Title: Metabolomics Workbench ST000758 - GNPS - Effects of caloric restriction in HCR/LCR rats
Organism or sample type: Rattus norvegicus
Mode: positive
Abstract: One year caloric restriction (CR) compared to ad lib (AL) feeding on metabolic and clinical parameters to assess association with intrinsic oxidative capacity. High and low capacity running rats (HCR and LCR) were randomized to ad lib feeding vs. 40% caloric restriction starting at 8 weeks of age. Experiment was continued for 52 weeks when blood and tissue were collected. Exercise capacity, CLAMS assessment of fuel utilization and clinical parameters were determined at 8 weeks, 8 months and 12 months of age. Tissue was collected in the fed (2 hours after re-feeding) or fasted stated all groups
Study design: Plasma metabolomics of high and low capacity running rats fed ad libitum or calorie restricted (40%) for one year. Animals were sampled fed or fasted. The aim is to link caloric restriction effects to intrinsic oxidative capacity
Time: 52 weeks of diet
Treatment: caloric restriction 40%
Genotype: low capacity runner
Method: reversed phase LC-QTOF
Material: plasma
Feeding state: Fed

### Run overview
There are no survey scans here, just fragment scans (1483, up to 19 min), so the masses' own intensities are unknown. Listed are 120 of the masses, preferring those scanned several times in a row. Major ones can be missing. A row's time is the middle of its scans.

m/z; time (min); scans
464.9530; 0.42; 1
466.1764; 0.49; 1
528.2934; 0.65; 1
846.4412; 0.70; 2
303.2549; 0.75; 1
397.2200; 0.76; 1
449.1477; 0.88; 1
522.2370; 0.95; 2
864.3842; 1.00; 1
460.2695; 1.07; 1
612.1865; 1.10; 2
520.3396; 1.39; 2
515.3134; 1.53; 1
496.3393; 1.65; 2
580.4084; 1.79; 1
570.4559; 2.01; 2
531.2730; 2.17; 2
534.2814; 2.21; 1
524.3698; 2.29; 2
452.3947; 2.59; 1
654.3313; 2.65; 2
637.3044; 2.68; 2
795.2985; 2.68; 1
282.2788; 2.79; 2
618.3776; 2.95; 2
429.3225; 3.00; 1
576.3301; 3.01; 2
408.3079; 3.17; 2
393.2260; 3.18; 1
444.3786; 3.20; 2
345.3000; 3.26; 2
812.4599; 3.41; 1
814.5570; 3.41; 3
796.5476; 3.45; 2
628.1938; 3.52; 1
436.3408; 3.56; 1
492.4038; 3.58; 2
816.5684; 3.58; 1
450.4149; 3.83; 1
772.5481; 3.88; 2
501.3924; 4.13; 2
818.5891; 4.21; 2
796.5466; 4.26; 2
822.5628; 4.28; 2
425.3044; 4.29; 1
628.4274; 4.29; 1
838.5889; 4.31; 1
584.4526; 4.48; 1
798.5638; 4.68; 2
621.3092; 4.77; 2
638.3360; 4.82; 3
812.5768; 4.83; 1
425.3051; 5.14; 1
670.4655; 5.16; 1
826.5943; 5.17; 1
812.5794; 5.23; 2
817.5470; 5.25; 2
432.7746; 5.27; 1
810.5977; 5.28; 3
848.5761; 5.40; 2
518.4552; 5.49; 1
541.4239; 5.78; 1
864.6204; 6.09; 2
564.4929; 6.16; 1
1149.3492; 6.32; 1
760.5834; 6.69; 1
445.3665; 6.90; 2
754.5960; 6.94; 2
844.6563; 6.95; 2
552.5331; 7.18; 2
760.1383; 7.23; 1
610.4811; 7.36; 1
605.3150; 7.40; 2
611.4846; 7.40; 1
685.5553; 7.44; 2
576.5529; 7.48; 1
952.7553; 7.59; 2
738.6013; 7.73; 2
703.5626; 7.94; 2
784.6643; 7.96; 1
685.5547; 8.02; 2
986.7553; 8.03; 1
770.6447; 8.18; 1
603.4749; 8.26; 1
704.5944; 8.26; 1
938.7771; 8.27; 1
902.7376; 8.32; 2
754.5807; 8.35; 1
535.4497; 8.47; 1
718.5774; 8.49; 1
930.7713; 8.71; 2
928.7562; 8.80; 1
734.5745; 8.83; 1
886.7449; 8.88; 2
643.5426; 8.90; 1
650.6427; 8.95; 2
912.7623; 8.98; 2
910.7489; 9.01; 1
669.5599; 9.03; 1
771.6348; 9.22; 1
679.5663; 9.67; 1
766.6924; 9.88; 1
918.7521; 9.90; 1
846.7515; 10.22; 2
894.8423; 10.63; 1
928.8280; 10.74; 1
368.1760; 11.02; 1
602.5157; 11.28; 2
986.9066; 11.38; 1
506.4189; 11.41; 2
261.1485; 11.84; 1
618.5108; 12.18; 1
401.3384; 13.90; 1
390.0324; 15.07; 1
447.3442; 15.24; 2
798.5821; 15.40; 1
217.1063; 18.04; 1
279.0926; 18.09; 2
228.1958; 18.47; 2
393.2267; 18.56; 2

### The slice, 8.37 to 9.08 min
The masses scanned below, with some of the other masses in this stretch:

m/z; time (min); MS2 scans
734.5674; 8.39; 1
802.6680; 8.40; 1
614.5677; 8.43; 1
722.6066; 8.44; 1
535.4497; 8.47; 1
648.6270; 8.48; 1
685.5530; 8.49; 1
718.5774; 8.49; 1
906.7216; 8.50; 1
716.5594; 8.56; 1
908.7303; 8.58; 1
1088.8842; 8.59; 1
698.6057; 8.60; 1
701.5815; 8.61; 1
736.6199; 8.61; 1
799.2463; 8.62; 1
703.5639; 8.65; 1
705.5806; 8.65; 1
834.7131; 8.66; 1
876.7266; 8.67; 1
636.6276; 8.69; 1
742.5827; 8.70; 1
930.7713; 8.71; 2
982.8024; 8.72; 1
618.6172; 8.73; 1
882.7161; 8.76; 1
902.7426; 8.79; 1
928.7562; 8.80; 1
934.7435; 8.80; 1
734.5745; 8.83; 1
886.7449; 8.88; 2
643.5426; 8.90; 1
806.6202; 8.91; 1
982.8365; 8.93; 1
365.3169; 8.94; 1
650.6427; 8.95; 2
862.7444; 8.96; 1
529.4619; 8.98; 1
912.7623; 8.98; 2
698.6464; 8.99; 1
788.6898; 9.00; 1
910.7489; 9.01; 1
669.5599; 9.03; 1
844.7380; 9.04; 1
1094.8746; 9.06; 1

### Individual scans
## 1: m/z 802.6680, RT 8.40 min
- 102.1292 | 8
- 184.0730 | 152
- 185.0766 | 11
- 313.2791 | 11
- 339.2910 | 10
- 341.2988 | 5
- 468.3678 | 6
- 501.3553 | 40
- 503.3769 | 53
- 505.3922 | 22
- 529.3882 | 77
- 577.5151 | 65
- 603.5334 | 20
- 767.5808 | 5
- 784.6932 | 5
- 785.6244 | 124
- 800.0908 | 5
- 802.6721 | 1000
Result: Level 3: PC O-38:1 | C46H92NO7P | [M+H]+. Sum composition; the individual chains are not resolved.
Peaks:
  184.0730 C5H15NO4P+
  339.2910 C21H39O3+
  802.6721 C46H93NO7P+ precursor

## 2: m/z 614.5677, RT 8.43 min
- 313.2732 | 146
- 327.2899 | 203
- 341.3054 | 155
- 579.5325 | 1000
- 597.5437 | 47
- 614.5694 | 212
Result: [M+NH4]+ of DG 34:0, C37H72O5 (rule-based lipid annotation).
Peaks:
  313.2732 C19H37O3+
  327.2899 C20H39O3+
  341.3054 C21H41O3+
  579.5325 C37H71O4+ (H2O + NH3 lost)
  597.5437 C37H73O5+ (NH3 lost)
  614.5694 C37H76NO5+ precursor

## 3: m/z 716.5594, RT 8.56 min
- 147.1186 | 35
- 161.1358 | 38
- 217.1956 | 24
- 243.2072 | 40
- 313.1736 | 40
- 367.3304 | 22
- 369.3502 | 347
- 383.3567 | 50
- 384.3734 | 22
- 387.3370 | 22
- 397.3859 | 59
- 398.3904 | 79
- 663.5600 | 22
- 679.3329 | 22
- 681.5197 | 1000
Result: Best ion formula, uncertain: C45H75NNaO4+. Another ion of the same compound would help confirm this.
Peaks:
  397.3859 C29H49+

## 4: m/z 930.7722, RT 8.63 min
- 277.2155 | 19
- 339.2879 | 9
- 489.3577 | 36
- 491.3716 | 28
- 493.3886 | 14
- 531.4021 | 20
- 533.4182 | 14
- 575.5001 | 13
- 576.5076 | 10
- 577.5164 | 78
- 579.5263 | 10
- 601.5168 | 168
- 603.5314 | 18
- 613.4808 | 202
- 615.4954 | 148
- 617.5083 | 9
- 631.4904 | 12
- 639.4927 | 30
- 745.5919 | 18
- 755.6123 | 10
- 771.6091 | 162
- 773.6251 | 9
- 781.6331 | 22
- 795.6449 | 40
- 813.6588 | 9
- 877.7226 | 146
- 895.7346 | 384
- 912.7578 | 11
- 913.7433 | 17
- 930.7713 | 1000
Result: Ion C57H104NO8+, likely [M+NH4]+ of C57H100O8; structure open. Likely class: Glycerolipids.
Peaks:
  277.2155 C18H29O2+
  489.3577 C30H49O5+
  531.4021 C33H55O5+
  577.5164 C37H69O4+
  601.5168 C39H69O4+
  613.4808 C39H65O5+
  615.4954 C39H67O5+
  895.7346 C57H99O7+ (H2O + NH3 lost)
  930.7713 C57H104NO8+ precursor

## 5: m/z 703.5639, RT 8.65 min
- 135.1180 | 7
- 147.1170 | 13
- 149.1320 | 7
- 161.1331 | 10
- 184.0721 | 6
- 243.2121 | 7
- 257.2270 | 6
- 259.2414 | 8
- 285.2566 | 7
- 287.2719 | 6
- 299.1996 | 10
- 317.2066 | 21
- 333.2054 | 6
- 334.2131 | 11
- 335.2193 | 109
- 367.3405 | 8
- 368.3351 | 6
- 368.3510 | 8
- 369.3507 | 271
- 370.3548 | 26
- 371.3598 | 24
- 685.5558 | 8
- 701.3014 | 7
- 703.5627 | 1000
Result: Lipid CE 18:2;O2 (C45H76O4, [M+Na]+); chains and positions are not fixed. Another ion of the same compound would help confirm this.
Peaks:
  147.1170 C11H15+
  335.2193 C18H32NaO4+
  703.5627 C45H76NaO4+ precursor

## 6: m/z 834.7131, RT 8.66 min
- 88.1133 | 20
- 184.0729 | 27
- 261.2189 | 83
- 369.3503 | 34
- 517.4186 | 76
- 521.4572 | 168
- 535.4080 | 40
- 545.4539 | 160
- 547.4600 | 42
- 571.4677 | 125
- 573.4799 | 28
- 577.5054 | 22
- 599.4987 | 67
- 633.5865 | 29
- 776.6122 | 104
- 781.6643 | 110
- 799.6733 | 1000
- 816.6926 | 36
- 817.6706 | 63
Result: Best ion formula, uncertain: C51H96NO7+.

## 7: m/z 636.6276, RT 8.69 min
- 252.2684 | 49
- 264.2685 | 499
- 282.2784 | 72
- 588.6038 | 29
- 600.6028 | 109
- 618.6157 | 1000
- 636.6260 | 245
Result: Lipid: Cer 18:1;O2/23:0 (C41H81NO3, [M+H]+). Double-bond positions are not determined.
Peaks:
  252.2684 C17H34N+
  264.2685 C18H34N+
  282.2784 C18H36NO+
  618.6157 C41H80NO2+ (H2O lost)
  636.6260 C41H82NO3+ precursor

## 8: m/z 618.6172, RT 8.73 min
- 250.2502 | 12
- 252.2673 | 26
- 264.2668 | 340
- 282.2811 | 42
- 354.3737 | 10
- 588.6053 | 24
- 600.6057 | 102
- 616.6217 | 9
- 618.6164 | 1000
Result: Comes out with scan 7, and the two masses fit one molecule, C41H81NO3, as [M+H]+ there and [M+H-H2O]+ here. That would make the ion C41H80NO2+.

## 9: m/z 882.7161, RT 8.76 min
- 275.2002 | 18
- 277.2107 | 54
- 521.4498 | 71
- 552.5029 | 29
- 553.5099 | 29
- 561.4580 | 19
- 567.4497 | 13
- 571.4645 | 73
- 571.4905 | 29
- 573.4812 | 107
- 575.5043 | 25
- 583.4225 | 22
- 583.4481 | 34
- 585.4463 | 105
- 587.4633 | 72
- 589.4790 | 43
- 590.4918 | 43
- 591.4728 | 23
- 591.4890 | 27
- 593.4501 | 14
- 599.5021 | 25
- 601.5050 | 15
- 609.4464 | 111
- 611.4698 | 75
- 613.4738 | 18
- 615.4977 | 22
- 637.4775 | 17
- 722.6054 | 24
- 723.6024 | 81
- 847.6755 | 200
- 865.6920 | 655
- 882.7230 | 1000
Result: Ion formula C53H97NNaO7+; adduct and structure open. Another ion of the same compound would help confirm this.
Peaks:
  552.5029 C34H66NO4+
  571.4645 C36H61NO4+•
  571.4905 C34H67O6+
  585.4463 C35H62NaO5+
  587.4633 C35H64NaO5+
  589.4790 C35H66NaO5+
  590.4918 C38H65NNaO2+
  609.4464 C37H62NaO5+
  611.4698 C37H64NaO5+
  865.6920 C53H94NaO7+ (NH3 lost)
  882.7230 C53H97NNaO7+ precursor

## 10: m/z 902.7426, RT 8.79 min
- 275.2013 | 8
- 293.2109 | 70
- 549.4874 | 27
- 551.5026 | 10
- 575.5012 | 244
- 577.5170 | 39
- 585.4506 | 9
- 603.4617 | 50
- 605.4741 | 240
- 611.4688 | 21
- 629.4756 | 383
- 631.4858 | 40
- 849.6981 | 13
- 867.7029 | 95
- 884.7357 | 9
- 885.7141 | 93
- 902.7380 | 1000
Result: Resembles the [M+NH4]+ spectrum of TG 50:4 (m/z 844.7389); the precursor differs by +C2H2O2. Likely C55H96O8, observed as [M+NH4]+. The link is tentative.
Peaks:
  275.2013 C18H27O2+
  293.2109 C18H29O3+
  549.4874 C35H65O4+
  575.5012 C37H67O4+
  603.4617 C37H63O6+
  629.4756 C39H65O6+
  631.4858 C38H65NO6+•
  885.7141 C55H97O8+ (NH3 lost)
  902.7380 C55H100NO8+ precursor

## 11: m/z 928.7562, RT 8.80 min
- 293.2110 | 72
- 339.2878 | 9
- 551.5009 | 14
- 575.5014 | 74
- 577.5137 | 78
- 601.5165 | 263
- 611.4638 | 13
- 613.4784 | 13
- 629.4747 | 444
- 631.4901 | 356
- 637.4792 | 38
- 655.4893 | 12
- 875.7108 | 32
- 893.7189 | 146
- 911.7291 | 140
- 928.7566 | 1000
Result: Ion formula C55H103NNaO8+; adduct and structure open. Another ion of the same compound would help confirm this.
Peaks:
  577.5137 C35H70NaO4+
  629.4747 C37H66NaO6+
  911.7291 C55H100NaO8+ (NH3 lost)
  928.7566 C55H103NNaO8+ precursor

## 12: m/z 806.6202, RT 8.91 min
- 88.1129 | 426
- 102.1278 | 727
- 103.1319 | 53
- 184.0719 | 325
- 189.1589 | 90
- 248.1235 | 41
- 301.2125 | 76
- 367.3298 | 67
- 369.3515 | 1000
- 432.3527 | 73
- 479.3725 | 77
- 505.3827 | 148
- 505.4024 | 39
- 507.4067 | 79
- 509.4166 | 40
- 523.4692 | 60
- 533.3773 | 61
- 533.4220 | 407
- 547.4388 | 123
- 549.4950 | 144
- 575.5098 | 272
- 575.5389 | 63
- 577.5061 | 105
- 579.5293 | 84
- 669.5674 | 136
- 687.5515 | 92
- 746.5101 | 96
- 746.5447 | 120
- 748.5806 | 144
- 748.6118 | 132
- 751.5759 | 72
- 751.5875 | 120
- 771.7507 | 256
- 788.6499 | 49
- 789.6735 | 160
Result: Small ions: 102.1278 C6H16N+, 88.1129 C5H14N+.

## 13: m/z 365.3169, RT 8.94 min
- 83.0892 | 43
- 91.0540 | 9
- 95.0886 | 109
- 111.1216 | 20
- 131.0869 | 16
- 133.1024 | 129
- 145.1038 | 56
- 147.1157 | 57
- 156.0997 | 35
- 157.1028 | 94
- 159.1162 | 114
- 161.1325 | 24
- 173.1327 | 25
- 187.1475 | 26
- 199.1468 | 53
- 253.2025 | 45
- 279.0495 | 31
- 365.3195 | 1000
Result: Small ions: 173.1327 C13H17+, 161.1325 C12H17+, 133.1024 C10H13+, 91.0540 C7H7+.

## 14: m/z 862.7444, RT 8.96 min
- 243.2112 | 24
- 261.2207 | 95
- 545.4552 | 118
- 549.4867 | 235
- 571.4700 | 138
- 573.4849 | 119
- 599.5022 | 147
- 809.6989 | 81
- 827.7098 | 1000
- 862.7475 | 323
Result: Ion C53H100NO7+, likely [M+NH4]+ of C53H96O7; structure open.
Peaks:
  261.2207 C18H29O+
  545.4552 C35H61O4+
  549.4867 C35H65O4+
  573.4849 C37H65O4+
  809.6989 C53H93O5+ (2 H2O + NH3 lost)
  827.7098 C53H95O6+ (H2O + NH3 lost)
  862.7475 C53H100NO7+ precursor

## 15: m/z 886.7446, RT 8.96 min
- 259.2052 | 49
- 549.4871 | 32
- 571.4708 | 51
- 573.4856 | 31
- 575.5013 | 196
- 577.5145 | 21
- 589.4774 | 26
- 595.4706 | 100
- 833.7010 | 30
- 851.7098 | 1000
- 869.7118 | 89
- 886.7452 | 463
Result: Best ion formula, uncertain: C55H100NO7+.
Peaks:
  259.2052 C18H27O+
  571.4708 C37H63O4+
  575.5013 C37H67O4+
  851.7098 C55H95O6+ (H2O + NH3 lost)
  886.7452 C55H100NO7+ precursor

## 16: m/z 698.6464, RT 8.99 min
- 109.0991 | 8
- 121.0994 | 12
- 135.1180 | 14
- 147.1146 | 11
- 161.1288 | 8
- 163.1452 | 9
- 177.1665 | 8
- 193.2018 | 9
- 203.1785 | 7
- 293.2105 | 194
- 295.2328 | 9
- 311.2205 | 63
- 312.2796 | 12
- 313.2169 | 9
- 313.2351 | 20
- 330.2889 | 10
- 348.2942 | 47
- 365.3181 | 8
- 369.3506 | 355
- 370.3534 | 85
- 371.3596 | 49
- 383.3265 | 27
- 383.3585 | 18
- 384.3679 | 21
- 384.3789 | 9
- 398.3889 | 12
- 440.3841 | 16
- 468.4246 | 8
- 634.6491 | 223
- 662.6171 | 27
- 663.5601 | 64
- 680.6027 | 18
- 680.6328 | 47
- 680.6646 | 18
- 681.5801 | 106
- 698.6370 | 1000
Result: Tentative formulas, best first: C43H88NO3S+, score 0.08.

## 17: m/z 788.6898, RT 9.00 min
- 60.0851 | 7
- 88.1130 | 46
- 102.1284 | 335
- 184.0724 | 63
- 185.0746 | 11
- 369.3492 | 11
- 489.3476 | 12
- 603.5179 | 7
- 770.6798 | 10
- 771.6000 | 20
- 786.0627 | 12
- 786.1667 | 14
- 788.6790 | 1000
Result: Small ions: 102.1284 C6H16N+, 88.1130 C5H14N+.

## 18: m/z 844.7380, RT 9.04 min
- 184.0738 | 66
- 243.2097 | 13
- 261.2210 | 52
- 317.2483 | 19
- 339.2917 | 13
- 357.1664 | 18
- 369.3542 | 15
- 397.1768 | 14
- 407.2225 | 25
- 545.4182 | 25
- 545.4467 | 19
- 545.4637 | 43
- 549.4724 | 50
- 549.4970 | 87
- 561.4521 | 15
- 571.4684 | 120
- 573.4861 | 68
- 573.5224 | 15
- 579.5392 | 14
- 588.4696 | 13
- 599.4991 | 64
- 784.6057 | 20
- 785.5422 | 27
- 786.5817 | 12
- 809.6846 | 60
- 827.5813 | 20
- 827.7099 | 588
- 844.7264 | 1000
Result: Best ion formula, uncertain: C53H98NO6+.
Peaks:
  261.2210 C18H29O+
  545.4182 C34H57O5+
  573.4861 C37H65O4+
  827.7099 C53H95O6+ (NH3 lost)

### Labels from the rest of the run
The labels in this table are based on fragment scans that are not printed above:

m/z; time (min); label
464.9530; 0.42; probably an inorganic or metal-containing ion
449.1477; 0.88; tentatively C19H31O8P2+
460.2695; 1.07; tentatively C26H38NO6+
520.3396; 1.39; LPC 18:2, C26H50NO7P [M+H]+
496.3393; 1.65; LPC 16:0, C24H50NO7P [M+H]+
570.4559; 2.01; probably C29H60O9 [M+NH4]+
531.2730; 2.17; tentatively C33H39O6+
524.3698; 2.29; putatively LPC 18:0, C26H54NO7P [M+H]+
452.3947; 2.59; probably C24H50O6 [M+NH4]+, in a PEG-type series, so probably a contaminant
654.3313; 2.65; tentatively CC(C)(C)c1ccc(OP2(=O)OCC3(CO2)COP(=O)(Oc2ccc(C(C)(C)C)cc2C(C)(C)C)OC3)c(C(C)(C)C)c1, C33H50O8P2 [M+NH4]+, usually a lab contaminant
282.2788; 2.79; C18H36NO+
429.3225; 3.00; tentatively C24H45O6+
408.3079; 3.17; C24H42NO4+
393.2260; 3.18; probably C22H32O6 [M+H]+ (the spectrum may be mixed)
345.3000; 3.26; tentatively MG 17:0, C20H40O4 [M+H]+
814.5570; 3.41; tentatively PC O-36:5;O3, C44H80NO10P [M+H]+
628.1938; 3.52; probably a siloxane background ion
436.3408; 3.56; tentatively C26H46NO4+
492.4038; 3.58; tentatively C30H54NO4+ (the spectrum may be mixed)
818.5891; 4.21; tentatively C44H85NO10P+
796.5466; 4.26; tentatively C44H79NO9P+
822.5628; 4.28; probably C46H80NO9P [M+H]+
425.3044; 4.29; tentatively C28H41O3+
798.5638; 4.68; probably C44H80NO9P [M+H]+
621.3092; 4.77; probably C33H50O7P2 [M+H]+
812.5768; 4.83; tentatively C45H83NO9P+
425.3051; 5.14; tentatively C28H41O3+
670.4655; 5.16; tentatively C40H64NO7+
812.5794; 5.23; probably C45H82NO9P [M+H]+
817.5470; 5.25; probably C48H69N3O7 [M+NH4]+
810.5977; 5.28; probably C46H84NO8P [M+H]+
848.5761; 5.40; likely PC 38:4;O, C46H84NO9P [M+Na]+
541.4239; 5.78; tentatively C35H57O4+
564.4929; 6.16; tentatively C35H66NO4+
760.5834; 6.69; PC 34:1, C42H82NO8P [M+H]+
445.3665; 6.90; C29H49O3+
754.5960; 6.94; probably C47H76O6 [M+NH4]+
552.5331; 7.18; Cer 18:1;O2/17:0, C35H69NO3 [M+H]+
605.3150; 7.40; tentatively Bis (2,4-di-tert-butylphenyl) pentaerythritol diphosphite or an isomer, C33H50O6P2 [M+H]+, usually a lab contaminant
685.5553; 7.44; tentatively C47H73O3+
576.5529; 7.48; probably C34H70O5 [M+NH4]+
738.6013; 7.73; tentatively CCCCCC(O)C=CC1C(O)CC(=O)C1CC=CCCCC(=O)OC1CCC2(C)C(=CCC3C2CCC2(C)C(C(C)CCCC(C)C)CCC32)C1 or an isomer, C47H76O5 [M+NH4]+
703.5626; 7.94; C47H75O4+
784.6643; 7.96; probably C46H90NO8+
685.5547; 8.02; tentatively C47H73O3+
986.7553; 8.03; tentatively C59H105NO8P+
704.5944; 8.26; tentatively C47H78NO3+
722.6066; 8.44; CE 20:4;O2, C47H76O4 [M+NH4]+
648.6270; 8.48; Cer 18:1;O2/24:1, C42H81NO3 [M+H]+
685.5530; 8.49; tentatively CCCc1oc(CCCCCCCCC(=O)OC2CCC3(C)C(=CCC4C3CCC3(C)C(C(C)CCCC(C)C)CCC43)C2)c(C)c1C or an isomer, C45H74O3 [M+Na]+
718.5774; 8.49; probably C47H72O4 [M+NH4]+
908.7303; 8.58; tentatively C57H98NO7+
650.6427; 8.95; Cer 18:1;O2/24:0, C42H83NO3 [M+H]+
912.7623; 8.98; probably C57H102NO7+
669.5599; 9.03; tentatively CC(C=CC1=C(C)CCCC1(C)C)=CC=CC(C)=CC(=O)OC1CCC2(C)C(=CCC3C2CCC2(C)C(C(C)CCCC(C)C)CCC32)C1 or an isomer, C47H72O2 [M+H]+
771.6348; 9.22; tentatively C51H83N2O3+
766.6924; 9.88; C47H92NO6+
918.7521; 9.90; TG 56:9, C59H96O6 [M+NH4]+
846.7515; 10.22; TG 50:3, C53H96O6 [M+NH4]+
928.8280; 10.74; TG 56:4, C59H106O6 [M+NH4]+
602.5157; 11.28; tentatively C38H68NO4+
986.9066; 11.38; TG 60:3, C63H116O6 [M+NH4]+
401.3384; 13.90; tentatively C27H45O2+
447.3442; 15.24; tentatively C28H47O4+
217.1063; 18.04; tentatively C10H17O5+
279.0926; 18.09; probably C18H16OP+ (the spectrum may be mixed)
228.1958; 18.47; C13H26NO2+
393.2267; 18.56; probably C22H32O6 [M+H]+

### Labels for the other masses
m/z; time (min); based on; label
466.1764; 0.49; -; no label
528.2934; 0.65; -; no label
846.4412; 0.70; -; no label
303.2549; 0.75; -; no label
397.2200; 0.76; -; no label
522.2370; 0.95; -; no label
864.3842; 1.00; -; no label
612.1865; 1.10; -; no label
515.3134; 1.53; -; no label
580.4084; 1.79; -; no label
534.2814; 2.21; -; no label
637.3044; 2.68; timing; probably [M+H]+ of the molecule that gives 654.3313 (C33H50O8P2), usually a lab contaminant
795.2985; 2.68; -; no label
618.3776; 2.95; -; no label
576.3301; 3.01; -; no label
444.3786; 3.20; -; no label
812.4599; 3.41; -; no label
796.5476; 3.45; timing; probably [M+H-H2O]+ of the molecule that gives 814.5570 (tentatively PC O-36:5;O3)
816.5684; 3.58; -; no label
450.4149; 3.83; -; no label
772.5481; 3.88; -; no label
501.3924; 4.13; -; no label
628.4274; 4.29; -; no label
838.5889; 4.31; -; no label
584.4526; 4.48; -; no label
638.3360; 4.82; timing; probably [M+NH4]+ of the molecule that gives 621.3092 (C33H50O7P2)
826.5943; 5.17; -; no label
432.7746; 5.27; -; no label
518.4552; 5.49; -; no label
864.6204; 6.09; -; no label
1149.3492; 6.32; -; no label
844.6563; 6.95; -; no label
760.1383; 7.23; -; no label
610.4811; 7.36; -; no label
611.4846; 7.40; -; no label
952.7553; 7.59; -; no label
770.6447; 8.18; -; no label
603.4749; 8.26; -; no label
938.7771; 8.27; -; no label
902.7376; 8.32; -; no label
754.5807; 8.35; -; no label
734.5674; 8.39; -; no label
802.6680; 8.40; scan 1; PC O-38:1, C46H92NO7P [M+H]+
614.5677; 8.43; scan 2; DG 34:0, C37H72O5 [M+NH4]+
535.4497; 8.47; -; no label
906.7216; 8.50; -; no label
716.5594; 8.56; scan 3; tentatively C45H75NNaO4+
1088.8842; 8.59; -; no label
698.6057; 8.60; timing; probably [M+NH4]+ of the molecule that gives 703.5639 (likely CE 18:2;O2)
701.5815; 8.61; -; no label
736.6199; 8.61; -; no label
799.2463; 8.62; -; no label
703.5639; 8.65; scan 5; likely CE 18:2;O2, C45H76O4 [M+Na]+
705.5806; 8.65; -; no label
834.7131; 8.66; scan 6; tentatively C51H96NO7+
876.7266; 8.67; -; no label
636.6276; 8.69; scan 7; Cer 18:1;O2/23:0, C41H81NO3 [M+H]+
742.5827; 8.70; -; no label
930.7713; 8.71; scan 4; probably C57H100O8 [M+NH4]+
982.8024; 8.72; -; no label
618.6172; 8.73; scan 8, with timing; probably [M+H-H2O]+ of the molecule that gives 636.6276 (Cer 18:1;O2/23:0)
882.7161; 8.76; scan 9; probably C53H97NNaO7+
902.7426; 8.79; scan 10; probably C55H96O8 [M+NH4]+
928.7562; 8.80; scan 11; probably C55H103NNaO8+
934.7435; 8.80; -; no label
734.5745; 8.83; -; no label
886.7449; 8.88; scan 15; tentatively C55H100NO7+
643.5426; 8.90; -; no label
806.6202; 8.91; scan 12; no label
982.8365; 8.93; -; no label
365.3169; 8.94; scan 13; no label
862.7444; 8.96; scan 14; probably C53H96O7 [M+NH4]+
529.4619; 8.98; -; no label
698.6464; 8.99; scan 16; no label
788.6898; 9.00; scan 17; no label
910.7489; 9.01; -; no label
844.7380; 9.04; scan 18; tentatively C53H98NO6+
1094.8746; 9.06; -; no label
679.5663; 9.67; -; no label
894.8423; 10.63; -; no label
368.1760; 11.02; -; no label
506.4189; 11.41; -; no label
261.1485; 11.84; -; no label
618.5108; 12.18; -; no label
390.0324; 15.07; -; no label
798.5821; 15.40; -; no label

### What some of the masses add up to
- At 2.65 min, 2 masses probably come from one molecule, tentatively CC(C)(C)c1ccc(OP2(=O)OCC3(CO2)COP(=O)(Oc2ccc(C(C)(C)C)cc2C(C)(C)C)OC3)c(C(C)(C)C)c1 (C33H50O8P2), usually a lab contaminant: 654.3313 [M+NH4]+ and 637.3044 [M+H]+.
- At 3.41 min, 2 masses probably come from one molecule, tentatively PC O-36:5;O3 (C44H80NO10P): 814.5570 [M+H]+ and 796.5476 [M+H-H2O]+.
- At 4.77 min, 2 masses probably come from one molecule, C33H50O7P2: 621.3092 [M+H]+ and 638.3360 [M+NH4]+.
- At 8.65 min, 2 masses probably come from one molecule, likely CE 18:2;O2 (C45H76O4): 703.5639 [M+Na]+ and 698.6057 [M+NH4]+.
- At 8.69 min, 2 masses probably come from one molecule, Cer 18:1;O2/23:0 (C41H81NO3): 636.6276 [M+H]+ and 618.6172 [M+H-H2O]+.